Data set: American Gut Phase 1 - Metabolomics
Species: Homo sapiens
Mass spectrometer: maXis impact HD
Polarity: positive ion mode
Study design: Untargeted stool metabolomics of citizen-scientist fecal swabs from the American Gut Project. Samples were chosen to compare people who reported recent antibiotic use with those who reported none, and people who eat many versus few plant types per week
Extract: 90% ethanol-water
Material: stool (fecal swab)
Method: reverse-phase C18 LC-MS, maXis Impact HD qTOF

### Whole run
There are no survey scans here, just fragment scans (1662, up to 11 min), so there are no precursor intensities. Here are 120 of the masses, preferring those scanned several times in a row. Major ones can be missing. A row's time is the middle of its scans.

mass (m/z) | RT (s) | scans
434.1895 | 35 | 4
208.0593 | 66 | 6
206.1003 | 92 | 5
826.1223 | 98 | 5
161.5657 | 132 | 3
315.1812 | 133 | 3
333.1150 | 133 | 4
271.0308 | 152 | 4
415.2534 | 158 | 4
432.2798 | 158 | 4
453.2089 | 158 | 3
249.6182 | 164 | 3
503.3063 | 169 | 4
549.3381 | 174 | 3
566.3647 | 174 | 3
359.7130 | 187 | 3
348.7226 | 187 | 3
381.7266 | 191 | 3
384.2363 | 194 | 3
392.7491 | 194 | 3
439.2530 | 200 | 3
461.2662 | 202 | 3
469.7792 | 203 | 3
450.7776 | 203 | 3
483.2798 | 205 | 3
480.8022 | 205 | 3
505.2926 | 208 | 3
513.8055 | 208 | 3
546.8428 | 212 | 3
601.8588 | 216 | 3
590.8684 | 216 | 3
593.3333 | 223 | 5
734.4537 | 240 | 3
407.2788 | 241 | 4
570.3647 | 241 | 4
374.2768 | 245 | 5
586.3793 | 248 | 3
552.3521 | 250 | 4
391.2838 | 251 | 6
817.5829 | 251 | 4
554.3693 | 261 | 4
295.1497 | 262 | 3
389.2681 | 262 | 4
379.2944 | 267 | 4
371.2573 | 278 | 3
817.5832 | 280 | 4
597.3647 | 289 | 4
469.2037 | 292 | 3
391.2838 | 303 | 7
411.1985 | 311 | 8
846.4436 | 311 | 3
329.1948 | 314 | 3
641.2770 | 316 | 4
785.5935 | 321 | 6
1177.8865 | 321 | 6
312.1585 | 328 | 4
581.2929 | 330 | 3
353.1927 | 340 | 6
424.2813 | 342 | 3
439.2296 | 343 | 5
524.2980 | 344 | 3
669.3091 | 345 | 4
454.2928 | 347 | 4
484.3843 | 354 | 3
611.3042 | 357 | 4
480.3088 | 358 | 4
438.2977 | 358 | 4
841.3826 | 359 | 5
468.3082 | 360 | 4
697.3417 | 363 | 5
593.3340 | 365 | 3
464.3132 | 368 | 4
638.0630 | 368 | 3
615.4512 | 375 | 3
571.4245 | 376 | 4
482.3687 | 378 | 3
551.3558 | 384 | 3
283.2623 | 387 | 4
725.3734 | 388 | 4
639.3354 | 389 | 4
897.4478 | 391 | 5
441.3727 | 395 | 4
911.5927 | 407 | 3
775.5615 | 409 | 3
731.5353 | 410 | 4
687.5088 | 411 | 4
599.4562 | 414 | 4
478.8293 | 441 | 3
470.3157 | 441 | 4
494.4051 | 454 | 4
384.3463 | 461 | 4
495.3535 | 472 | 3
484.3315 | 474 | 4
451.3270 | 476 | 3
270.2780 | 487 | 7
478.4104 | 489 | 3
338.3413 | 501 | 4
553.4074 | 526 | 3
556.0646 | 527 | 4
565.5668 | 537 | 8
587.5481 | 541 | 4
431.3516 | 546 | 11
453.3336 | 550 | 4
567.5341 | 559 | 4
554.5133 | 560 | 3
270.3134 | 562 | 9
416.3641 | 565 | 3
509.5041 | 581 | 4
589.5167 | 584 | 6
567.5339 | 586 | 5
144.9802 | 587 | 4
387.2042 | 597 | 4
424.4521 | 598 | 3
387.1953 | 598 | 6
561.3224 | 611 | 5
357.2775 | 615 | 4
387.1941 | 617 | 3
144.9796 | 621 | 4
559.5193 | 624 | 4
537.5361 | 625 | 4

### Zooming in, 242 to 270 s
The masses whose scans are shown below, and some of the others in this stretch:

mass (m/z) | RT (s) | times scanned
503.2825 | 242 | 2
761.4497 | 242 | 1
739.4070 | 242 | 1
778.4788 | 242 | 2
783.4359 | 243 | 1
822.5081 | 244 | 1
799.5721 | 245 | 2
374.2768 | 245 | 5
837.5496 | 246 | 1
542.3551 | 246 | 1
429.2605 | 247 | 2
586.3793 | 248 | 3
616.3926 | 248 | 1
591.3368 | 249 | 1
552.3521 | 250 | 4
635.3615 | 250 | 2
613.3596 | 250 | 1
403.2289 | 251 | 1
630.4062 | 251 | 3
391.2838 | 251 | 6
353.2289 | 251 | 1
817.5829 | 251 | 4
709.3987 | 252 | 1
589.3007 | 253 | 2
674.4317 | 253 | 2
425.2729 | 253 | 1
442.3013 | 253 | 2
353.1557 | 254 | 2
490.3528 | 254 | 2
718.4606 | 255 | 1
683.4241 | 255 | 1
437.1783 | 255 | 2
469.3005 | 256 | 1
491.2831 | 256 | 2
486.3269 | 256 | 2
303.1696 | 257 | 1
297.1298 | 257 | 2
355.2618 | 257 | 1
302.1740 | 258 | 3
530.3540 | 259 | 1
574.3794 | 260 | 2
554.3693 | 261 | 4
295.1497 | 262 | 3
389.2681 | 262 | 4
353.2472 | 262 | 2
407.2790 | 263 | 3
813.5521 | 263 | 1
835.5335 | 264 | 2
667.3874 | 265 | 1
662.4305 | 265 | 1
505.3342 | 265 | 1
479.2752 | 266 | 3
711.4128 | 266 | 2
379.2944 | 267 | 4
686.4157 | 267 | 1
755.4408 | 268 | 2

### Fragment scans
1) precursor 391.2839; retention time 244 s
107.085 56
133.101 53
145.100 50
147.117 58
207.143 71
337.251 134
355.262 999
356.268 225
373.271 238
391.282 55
Composition C24H39O4+; not identified further. Possibly formed in the source.
Fragment ions: 107.085 C8H11+; 133.101 C10H13+; 147.117 C11H15+; 337.251 C24H33O+ (3 H2O lost); 355.262 C24H35O2+ (2 H2O lost); 373.271 C24H37O3+ (H2O lost); 391.282 precursor

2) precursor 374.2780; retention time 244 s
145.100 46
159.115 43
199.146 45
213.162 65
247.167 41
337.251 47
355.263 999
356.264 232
Ranked ion formulas (unconfirmed): C22H36N3O2+ 0.29.

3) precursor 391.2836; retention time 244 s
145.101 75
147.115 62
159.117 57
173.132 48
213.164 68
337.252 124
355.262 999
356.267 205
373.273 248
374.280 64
Composition C24H39O4+; not identified further. Possibly formed in the source.
Fragment ions: 145.101 C11H13+; 147.115 C11H15+; 159.117 C12H15+; 173.132 C13H17+; 213.164 C16H21+; 337.252 C24H33O+ (3 H2O lost); 355.262 C24H35O2+ (2 H2O lost); 373.273 C24H37O3+ (H2O lost)

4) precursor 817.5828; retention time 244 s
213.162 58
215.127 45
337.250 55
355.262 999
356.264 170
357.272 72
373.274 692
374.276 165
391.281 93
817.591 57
Composition C48H81O10+; not identified further.
Fragment ions: 213.162 C16H21+; 215.127 C11H19O4+; 337.250 C24H33O+; 355.262 C24H35O2+; 373.274 C24H37O3+; 391.281 C24H39O4+

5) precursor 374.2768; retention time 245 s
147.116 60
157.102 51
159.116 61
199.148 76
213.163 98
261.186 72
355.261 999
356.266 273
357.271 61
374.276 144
Fragments with one fitting formula: 157.102 C12H13+. Ranked ion formulas (unconfirmed): C20H37N3NaO2+ 0.10.

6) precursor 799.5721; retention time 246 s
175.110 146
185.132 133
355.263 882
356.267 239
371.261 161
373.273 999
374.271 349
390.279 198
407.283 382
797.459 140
Tentative composition C48H79O9+. This ion alone may not settle the call.

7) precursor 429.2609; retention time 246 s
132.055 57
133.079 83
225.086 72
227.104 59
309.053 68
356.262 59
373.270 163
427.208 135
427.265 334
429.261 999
Composition C24H38NaO5+; not identified further. This ion alone may not settle the call.

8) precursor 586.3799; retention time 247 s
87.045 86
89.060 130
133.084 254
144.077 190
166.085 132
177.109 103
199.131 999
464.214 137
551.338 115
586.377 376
Likely formula C27H52O12 ([M+NH4]+, ion C27H56NO12+). This scan alone may not settle the call.
Fragment ions: 87.045 C4H7O2+; 89.060 C4H9O2+; 166.085 C9H12NO2+; 199.131 C11H19O3+; 551.338 C27H51O11+ (H2O + NH3 lost); 586.377 precursor

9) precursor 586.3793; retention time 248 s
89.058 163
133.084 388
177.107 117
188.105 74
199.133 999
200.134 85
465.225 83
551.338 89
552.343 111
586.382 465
Likely formula C27H52O12 ([M+NH4]+, ion C27H56NO12+). This scan alone may not settle the call.
Fragment ions: 188.105 C12H14NO+; 199.133 C11H19O3+; 551.338 C27H51O11+ (H2O + NH3 lost); 586.382 precursor

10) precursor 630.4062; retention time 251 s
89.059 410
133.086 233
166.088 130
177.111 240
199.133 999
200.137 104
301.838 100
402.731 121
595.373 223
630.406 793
Likely formula C29H56O13 ([M+NH4]+, ion C29H60NO13+). This scan alone may not settle the call.
Fragment ions: 89.059 C4H9O2+; 133.086 C6H13O3+; 177.111 C8H17O4+; 199.133 C11H19O3+; 630.406 precursor

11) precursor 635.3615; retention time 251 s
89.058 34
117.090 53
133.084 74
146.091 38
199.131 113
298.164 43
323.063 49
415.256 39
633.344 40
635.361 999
Appears at about the same time as scan 10, and the two masses fit one molecule, C29H56O13, as [M+NH4]+ there and [M+Na]+ here. The ion is then C29H56NaO13+.

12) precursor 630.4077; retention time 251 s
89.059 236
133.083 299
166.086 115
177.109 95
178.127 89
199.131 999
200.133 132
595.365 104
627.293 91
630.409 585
Likely formula C29H56O13 ([M+NH4]+, ion C29H60NO13+). This scan alone may not settle the call.
Fragment ions: 89.059 C4H9O2+; 166.086 C9H12NO2+; 199.131 C11H19O3+; 595.365 C29H55O12+ (H2O + NH3 lost); 630.409 precursor

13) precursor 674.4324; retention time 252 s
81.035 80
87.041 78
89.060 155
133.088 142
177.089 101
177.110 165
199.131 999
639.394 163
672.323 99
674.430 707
Likely formula C31H60O14 ([M+NH4]+, ion C31H64NO14+). This scan alone may not settle the call.
Fragment ions: 89.060 C4H9O2+; 199.131 C11H19O3+; 639.394 C31H59O13+ (H2O + NH3 lost); 674.430 precursor

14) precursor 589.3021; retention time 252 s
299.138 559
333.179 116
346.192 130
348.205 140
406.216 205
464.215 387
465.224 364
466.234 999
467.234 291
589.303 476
Likely formula C33H40N4O6 ([M+H]+, ion C33H41N4O6+).
Possible structures for C33H40N4O6 [M+H]+ (probability): CC=C1C(=CC2=NC(=Cc3[nH]c(CC4NC(=O)C(CC)=C4C)c(C)c3CCC(=O)O)C(CCC(=O)O)=C2C)NC(=O)C1C (in silico) 0.13; none of these 0.87
Fragment ions: 299.138 C17H19N2O3+; 333.179 C18H25N2O4+; 346.192 C22H24N3O+; 348.205 C22H26N3O+; 406.216 C29H28NO+; 464.215 C26H30N3O5+; 465.224 C28H33O6+; 589.303 precursor

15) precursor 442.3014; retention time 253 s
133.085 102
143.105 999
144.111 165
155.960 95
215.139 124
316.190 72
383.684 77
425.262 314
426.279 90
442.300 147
[M+NH4]+ of C20H40O9; best candidate, uncertain: CCCCCC(=O)OCCOCCOCCOCCOCCOCCOCCO. This scan alone may not settle the call.
Possible structures for C20H40O9 [M+NH4]+ (probability): CCCCCC(=O)OCCOCCOCCOCCOCCOCCOCCO 0.69; none of these 0.31
Fragment ions: 133.085 C6H13O3+; 143.105 C8H15O2+; 442.300 precursor

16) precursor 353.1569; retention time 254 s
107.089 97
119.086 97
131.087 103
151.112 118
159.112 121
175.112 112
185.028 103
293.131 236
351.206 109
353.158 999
Composition C16H26NaO7+; not identified further. This scan alone may not settle the call.

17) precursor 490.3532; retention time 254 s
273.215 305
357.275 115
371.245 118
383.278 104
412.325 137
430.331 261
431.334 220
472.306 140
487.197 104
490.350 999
Tentative composition C29H48NO5+.

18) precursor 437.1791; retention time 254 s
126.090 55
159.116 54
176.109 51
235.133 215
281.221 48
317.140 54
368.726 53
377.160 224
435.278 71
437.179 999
Composition C20H30NaO9+; not identified further. This scan alone may not settle the call.

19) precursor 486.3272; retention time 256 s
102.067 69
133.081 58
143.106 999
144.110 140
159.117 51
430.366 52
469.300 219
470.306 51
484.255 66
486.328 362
Tentative composition C22H48NO10+. This ion alone may not settle the call.
Fragment ions: 143.106 C8H15O2+; 159.117 C12H15+; 469.300 C22H45O10+ (NH3 lost); 486.328 precursor

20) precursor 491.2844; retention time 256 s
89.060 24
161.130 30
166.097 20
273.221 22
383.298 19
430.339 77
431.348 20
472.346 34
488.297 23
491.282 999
Composition C22H44NaO10+; not identified further. This ion alone may not settle the call.

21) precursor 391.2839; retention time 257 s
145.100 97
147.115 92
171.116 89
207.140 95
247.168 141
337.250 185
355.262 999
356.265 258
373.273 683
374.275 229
Tentative: cholic acid (C24H40O5, [M+H-H2O]+), CC(CCC(=O)O)C1CCC2C3C(O)CC4CC(O)CCC4(C)C3CC(O)C12C, or a close isomer.
Fragment ions: 145.100 C11H13+; 147.115 C11H15+; 171.116 C13H15+; 247.168 C16H23O2+; 337.250 C24H33O+ (3 H2O lost); 355.262 C24H35O2+ (2 H2O lost); 373.273 C24H37O3+ (H2O lost)

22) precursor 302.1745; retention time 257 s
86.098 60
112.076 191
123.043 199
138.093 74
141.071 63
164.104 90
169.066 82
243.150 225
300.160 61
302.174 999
Composition C18H24NO3+; not identified further. This scan alone may not settle the call.

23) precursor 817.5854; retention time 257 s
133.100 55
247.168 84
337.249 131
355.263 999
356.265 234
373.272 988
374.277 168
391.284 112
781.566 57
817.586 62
Comes out with scan 21, and the two masses fit one molecule, C24H40O5, as [M+H-H2O]+ there and [2M+H]+ here. So this ion is probably C48H81O10+.
Fragment ions: 247.168 C16H23O2+; 337.249 C24H33O+; 355.263 C24H35O2+; 373.272 C24H37O3+; 391.284 C24H39O4+; 781.566 C48H77O8+ (2 H2O lost); 817.586 precursor

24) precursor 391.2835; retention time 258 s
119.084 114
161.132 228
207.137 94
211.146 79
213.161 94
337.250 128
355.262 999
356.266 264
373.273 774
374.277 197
Composition C24H39O4+; not identified further.
Fragment ions: 119.084 C9H11+; 161.132 C12H17+; 207.137 C13H19O2+; 337.250 C24H33O+ (3 H2O lost); 355.262 C24H35O2+ (2 H2O lost); 373.273 C24H37O3+ (H2O lost)

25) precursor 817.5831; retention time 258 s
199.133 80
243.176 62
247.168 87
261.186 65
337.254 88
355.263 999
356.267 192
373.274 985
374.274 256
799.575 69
Comes out with scan 21, and the two masses fit one molecule, C24H40O5, as [M+H-H2O]+ there and [2M+H]+ here. So this ion is probably C48H81O10+.
Fragment ions: 199.133 C11H19O3+; 243.176 C17H23O+; 247.168 C16H23O2+; 261.186 C17H25O2+; 337.254 C24H33O+; 355.263 C24H35O2+; 373.274 C24H37O3+; 799.575 C48H79O9+ (H2O lost)

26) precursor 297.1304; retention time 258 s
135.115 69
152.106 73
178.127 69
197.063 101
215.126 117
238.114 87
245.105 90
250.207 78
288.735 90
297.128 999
Tentative composition C13H22NaO6+. This scan alone may not settle the call.

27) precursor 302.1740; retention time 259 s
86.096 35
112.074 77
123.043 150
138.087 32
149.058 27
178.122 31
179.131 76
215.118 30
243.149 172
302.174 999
Composition C18H24NO3+; not identified further. This scan alone may not settle the call.

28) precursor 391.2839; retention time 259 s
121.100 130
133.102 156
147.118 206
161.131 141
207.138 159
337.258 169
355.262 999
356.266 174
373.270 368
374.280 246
Likely formula C24H40O5 ([M+H-H2O]+, ion C24H39O4+).
Possible structures (probability): 7alpha-hydroxy-3-oxo-5beta-cholan-24-oate, CC(CCC(=O)O)C1CCC2C3C(O)CC4CC(=O)CCC4(C)C3CCC12C as [M+H]+ 0.16; CC(CCC(=O)O)C1CCC2C3C(O)CC4CC(O)CCC4(C)C3C(O)CC12C as [M+H-H2O]+ 0.09; cholic acid, CC(CCC(=O)O)C1CCC2C3C(O)CC4CC(O)CCC4(C)C3CC(O)C12C as [M+H-H2O]+ 0.07; 3beta-Hydroxy-11-oxo-5beta-cholan-24-oic Acid, CC(CCC(=O)O)C1CCC2C3CCC4CC(O)CCC4(C)C3C(=O)CC12C as [M+H]+ 0.06; 3a,7a,14a-(OH)3-5b-cholanic acid, CC(CCC(=O)O)C1CCC2(O)C3C(O)CC4CC(O)CCC4(C)C3CCC12C as [M+H-H2O]+ 0.06; none of these 0.56
Fragment ions: 121.100 C9H13+; 133.102 C10H13+; 147.118 C11H15+; 161.131 C12H17+; 207.138 C13H19O2+; 355.262 C24H35O2+ (2 H2O lost); 374.280 C24H38O3+•

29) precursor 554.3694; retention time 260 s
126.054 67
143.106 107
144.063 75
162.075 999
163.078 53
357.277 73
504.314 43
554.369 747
Likely formula C30H51NO8 ([M+H]+, ion C30H52NO8+).
Possible structures for C30H51NO8 [M+H]+ (probability): CC(CCC(=O)O)C1CCC2C3C(OC4OC(CO)C(O)C(O)C4N)CC4CC(O)CCC4(C)C3CCC12C (in silico) 0.17; CC(CCC(=O)O)C1CCC2C3C(O)CC4CC(OC5OC(CO)C(O)C(O)C5N)CCC4(C)C3CCC12C (in silico) 0.03; none of these 0.80
Fragment ions: 126.054 C6H8NO2+; 143.106 C8H15O2+; 162.075 C6H12NO4+; 357.277 C24H37O2+; 554.369 precursor

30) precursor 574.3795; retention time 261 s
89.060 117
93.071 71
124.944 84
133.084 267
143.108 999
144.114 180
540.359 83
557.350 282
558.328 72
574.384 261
Tentative composition C26H56NO12+.
Fragment ions: 89.060 C4H9O2+; 133.084 C6H13O3+; 143.108 C8H15O2+; 557.350 C26H53O12+ (NH3 lost); 574.384 precursor

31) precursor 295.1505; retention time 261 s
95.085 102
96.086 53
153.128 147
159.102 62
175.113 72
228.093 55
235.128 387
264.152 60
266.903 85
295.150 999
Likely formula C14H24O5 ([M+Na]+, ion C14H24NaO5+). This scan alone may not settle the call.
Possible structures for C14H24O5 [M+Na]+ (probability): CC(=O)OC1CC(C(C)(C)O)C(OC(C)=O)CC1C 0.15; CCCC1(CC)OC(OC(C)=O)C(OC(C)=O)C1C 0.03; none of these 0.82
Fragment ions: 95.085 C7H11+; 153.128 C10H17O+; 159.102 C8H15O3+; 175.113 C12H15O+; 235.128 C12H20NaO3+ (C2H4O2 lost); 295.150 precursor

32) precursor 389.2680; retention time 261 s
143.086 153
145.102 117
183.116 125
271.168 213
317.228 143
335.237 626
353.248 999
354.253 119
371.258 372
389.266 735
Composition C24H37O4+; not identified further. Likely class: Steroids and steroid derivatives.
Fragment ions: 143.086 C11H11+; 183.116 C14H15+; 271.168 C18H23O2+; 335.237 C24H31O+ (3 H2O lost); 353.248 C24H33O2+ (2 H2O lost); 371.258 C24H35O3+ (H2O lost); 389.266 precursor

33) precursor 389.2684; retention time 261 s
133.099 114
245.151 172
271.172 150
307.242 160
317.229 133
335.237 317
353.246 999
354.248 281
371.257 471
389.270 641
Composition C24H37O4+; not identified further. This scan alone may not settle the call.
Fragment ions: 245.151 C16H21O2+; 307.242 C23H31+; 335.237 C24H31O+ (3 H2O lost); 353.246 C24H33O2+ (2 H2O lost); 371.257 C24H35O3+ (H2O lost); 389.270 precursor

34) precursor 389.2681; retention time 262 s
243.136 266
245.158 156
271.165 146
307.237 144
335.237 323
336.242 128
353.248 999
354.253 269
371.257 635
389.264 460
[M+H-H2O]+ of C24H38O5; best candidate, uncertain: 7-Ketodeoxycholic acid, CC(CCC(=O)O)C1CCC2C3C(=O)CC4CC(O)CCC4(C)C3CC(O)C12C. Likely class: Steroids and steroid derivatives.
Possible structures (probability): 7-Ketodeoxycholic acid, CC(CCC(=O)O)C1CCC2C3C(=O)CC4CC(O)CCC4(C)C3CC(O)C12C as [M+H-H2O]+ 0.68; CC(CCC(=O)O)C1CCC2C3=CCC4CC(O)CCC4(C)C3=CC(O)C21C as [M+H]+ 0.04; none of these 0.28
Fragment ions: 243.136 C16H19O2+; 335.237 C24H31O+ (3 H2O lost); 353.248 C24H33O2+ (2 H2O lost); 371.257 C24H35O3+ (H2O lost); 389.264 precursor

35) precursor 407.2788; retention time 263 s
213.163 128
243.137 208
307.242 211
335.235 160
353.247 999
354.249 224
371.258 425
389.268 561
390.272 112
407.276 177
Appears at about the same time as scan 34, and together they fit one molecule, C24H38O5, as [M+H-H2O]+ there and [M+H]+ here. Going by this scan only: Formula C24H38O5, ion [M+H]+. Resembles 3-alpha-7-beta-12-keto (CC(CCC(=O)O)C1CCC2C3C(O)CC4CC(O)CCC4(C)C3CC(=O)C12C) but not peak for peak; possibly an isomer.
Fragment ions: 213.163 C16H21+; 307.242 C23H31+; 353.247 C24H33O2+ (3 H2O lost); 371.258 C24H35O3+ (2 H2O lost); 389.268 C24H37O4+ (H2O lost); 407.276 precursor

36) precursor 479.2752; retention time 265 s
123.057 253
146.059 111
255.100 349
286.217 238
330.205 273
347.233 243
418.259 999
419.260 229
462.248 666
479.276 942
Tentative composition C25H39N2O7+.
Fragment ions: 146.059 C9H8NO+; 255.100 C16H15O3+; 286.217 C19H28NO+; 330.205 C20H28NO3+; 347.233 C20H31N2O3+; 418.259 C24H36NO5+ (CH3NO2 lost); 462.248 C25H36NO7+ (NH3 lost); 479.276 precursor

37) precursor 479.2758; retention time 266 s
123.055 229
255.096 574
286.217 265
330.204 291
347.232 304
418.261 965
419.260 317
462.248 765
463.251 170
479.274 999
Tentative composition C25H39N2O7+.
Fragment ions: 123.055 C6H7N2O+; 255.096 C11H15N2O5+; 286.217 C19H28NO+; 330.204 C20H28NO3+; 347.232 C20H31N2O3+; 418.261 C24H36NO5+ (CH3NO2 lost); 462.248 C25H36NO7+ (NH3 lost); 479.274 precursor

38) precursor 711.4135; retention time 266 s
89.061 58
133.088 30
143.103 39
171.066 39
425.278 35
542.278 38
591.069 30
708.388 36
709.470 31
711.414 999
Tentative composition C32H64NaO15+. This ion alone may not settle the call.

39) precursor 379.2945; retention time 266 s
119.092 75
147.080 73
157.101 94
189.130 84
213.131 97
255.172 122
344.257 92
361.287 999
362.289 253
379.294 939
Likely formula C22H38N2O3 ([M+H]+, ion C22H39N2O3+). This scan alone may not settle the call.
Fragment ions: 147.080 C10H11O+; 157.101 C12H13+; 255.172 C13H23N2O3+; 344.257 C22H34NO2+ (H2O + NH3 lost); 361.287 C22H37N2O2+ (H2O lost); 379.294 precursor

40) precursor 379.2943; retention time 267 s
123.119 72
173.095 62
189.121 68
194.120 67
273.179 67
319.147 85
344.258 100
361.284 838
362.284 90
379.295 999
Likely formula C22H38N2O3 ([M+H]+, ion C22H39N2O3+). This scan alone may not settle the call.
Fragment ions: 173.095 C12H13O+; 344.258 C22H34NO2+ (H2O + NH3 lost); 361.284 C22H37N2O2+ (H2O lost); 379.295 precursor

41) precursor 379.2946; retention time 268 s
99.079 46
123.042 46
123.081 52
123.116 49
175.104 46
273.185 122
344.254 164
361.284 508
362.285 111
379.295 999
Tentative composition C22H39N2O3+.
Fragment ions: 99.079 C6H11O+; 123.081 C8H11O+; 123.116 C9H15+; 361.284 C22H37N2O2+ (H2O lost); 379.295 precursor

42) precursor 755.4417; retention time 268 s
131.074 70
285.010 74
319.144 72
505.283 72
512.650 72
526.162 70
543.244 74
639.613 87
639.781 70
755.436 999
Tentative composition C34H68NaO16+. This ion alone may not settle the call.

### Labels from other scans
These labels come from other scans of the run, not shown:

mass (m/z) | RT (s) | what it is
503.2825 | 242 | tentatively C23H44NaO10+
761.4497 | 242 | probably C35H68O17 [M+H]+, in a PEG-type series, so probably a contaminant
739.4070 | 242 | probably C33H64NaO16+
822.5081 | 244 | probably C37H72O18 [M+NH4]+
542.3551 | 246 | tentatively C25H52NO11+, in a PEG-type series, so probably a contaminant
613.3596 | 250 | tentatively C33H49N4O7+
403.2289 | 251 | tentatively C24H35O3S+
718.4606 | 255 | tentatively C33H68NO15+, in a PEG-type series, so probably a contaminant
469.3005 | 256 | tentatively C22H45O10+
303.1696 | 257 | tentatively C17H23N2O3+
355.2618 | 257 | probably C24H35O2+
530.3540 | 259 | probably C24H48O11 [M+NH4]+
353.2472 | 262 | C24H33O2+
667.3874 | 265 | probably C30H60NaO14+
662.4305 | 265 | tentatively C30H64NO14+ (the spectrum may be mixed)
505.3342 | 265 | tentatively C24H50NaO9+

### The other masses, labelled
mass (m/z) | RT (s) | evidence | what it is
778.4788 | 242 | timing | probably [M+NH4]+ of the molecule that gives 761.4497 (C35H68O17), in a PEG-type series, so probably a contaminant
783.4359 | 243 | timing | probably [M+Na]+ of the molecule that gives 761.4497 (C35H68O17), in a PEG-type series, so probably a contaminant
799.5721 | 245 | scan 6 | tentatively C48H79O9+
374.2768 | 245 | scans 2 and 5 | no label
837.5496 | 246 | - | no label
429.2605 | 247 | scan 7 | probably C24H38NaO5+
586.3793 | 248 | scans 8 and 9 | probably C27H52O12 [M+NH4]+, in a PEG-type series, so probably a contaminant
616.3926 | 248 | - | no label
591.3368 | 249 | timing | probably [M+Na]+ of the molecule that gives 586.3793 (C27H52O12), in a PEG-type series, so probably a contaminant
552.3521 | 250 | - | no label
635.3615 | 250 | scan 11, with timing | probably [M+Na]+ of the molecule that gives 630.4062 (C29H56O13), in a PEG-type series, so probably a contaminant
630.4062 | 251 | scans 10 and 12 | probably C29H56O13 [M+NH4]+, in a PEG-type series, so probably a contaminant
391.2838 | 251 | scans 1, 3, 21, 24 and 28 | tentatively cholic acid or an isomer, C24H40O5 [M+H-H2O]+
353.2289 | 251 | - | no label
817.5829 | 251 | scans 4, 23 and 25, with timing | probably [2M+H]+ of the molecule that gives 391.2838 (tentatively cholic acid or an isomer)
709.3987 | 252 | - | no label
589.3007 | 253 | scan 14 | probably C33H40N4O6 [M+H]+
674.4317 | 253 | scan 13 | probably C31H60O14 [M+NH4]+, in a PEG-type series, so probably a contaminant
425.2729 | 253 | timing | probably [M+H]+ of the molecule that gives 442.3013 (tentatively CCCCCC(=O)OCCOCCOCCOCCOCCOCCOCCO), usually a lab contaminant
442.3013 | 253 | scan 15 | tentatively CCCCCC(=O)OCCOCCOCCOCCOCCOCCOCCO, C20H40O9 [M+NH4]+, usually a lab contaminant
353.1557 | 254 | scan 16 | probably C16H26NaO7+
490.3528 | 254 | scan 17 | tentatively C29H48NO5+
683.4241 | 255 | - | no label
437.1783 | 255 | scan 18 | probably C20H30NaO9+
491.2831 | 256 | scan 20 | probably C22H44NaO10+
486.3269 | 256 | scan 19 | tentatively C22H48NO10+
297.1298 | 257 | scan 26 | tentatively C13H22NaO6+
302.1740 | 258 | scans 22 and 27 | probably C18H24NO3+
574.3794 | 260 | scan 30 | tentatively C26H56NO12+
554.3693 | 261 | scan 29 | probably C30H51NO8 [M+H]+
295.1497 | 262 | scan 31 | probably C14H24O5 [M+Na]+
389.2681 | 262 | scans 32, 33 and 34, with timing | tentatively 7-Ketodeoxycholic acid, C24H38O5 [M+H-H2O]+, though it may just be [M+H-H2O]+ of the molecule that gives 407.2790 (tentatively 3-alpha-7-beta-12-keto or an isomer)
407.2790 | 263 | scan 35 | tentatively 3-alpha-7-beta-12-keto or an isomer, C24H38O5 [M+H]+
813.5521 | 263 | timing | probably [2M+H]+ of the molecule that gives 407.2790 (tentatively 3-alpha-7-beta-12-keto or an isomer)
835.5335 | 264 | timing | probably [2M+Na]+ of the molecule that gives 407.2790 (tentatively 3-alpha-7-beta-12-keto or an isomer)
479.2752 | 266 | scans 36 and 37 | tentatively C25H39N2O7+
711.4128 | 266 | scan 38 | tentatively C32H64NaO15+
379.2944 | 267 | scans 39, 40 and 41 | probably C22H38N2O3 [M+H]+
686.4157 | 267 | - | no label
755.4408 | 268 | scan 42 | tentatively C34H68NaO16+

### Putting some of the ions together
- At 242 s, 3 masses probably come from one molecule, C35H68O17, in a PEG-type series, so probably a contaminant: 761.4497 [M+H]+, 783.4359 [M+Na]+ and 778.4788 [M+NH4]+.
- At 248 s, 2 masses probably come from one molecule, C27H52O12, in a PEG-type series, so probably a contaminant: 586.3793 [M+NH4]+ and 591.3368 [M+Na]+.
- At 251 s, 2 masses probably come from one molecule, C29H56O13, in a PEG-type series, so probably a contaminant: 630.4062 [M+NH4]+ and 635.3615 [M+Na]+.
- At 251 s, 2 masses probably come from one molecule, tentatively cholic acid or an isomer (C24H40O5): 391.2838 [M+H-H2O]+ and 817.5829 [2M+H]+.
- At 253 s, 2 masses probably come from one molecule, tentatively CCCCCC(=O)OCCOCCOCCOCCOCCOCCOCCO (C20H40O9), usually a lab contaminant: 442.3013 [M+NH4]+ and 425.2729 [M+H]+.
- At 263 s, 3 masses probably come from one molecule, tentatively 3-alpha-7-beta-12-keto or an isomer (C24H38O5): 407.2790 [M+H]+, 813.5521 [2M+H]+ and 835.5335 [2M+Na]+.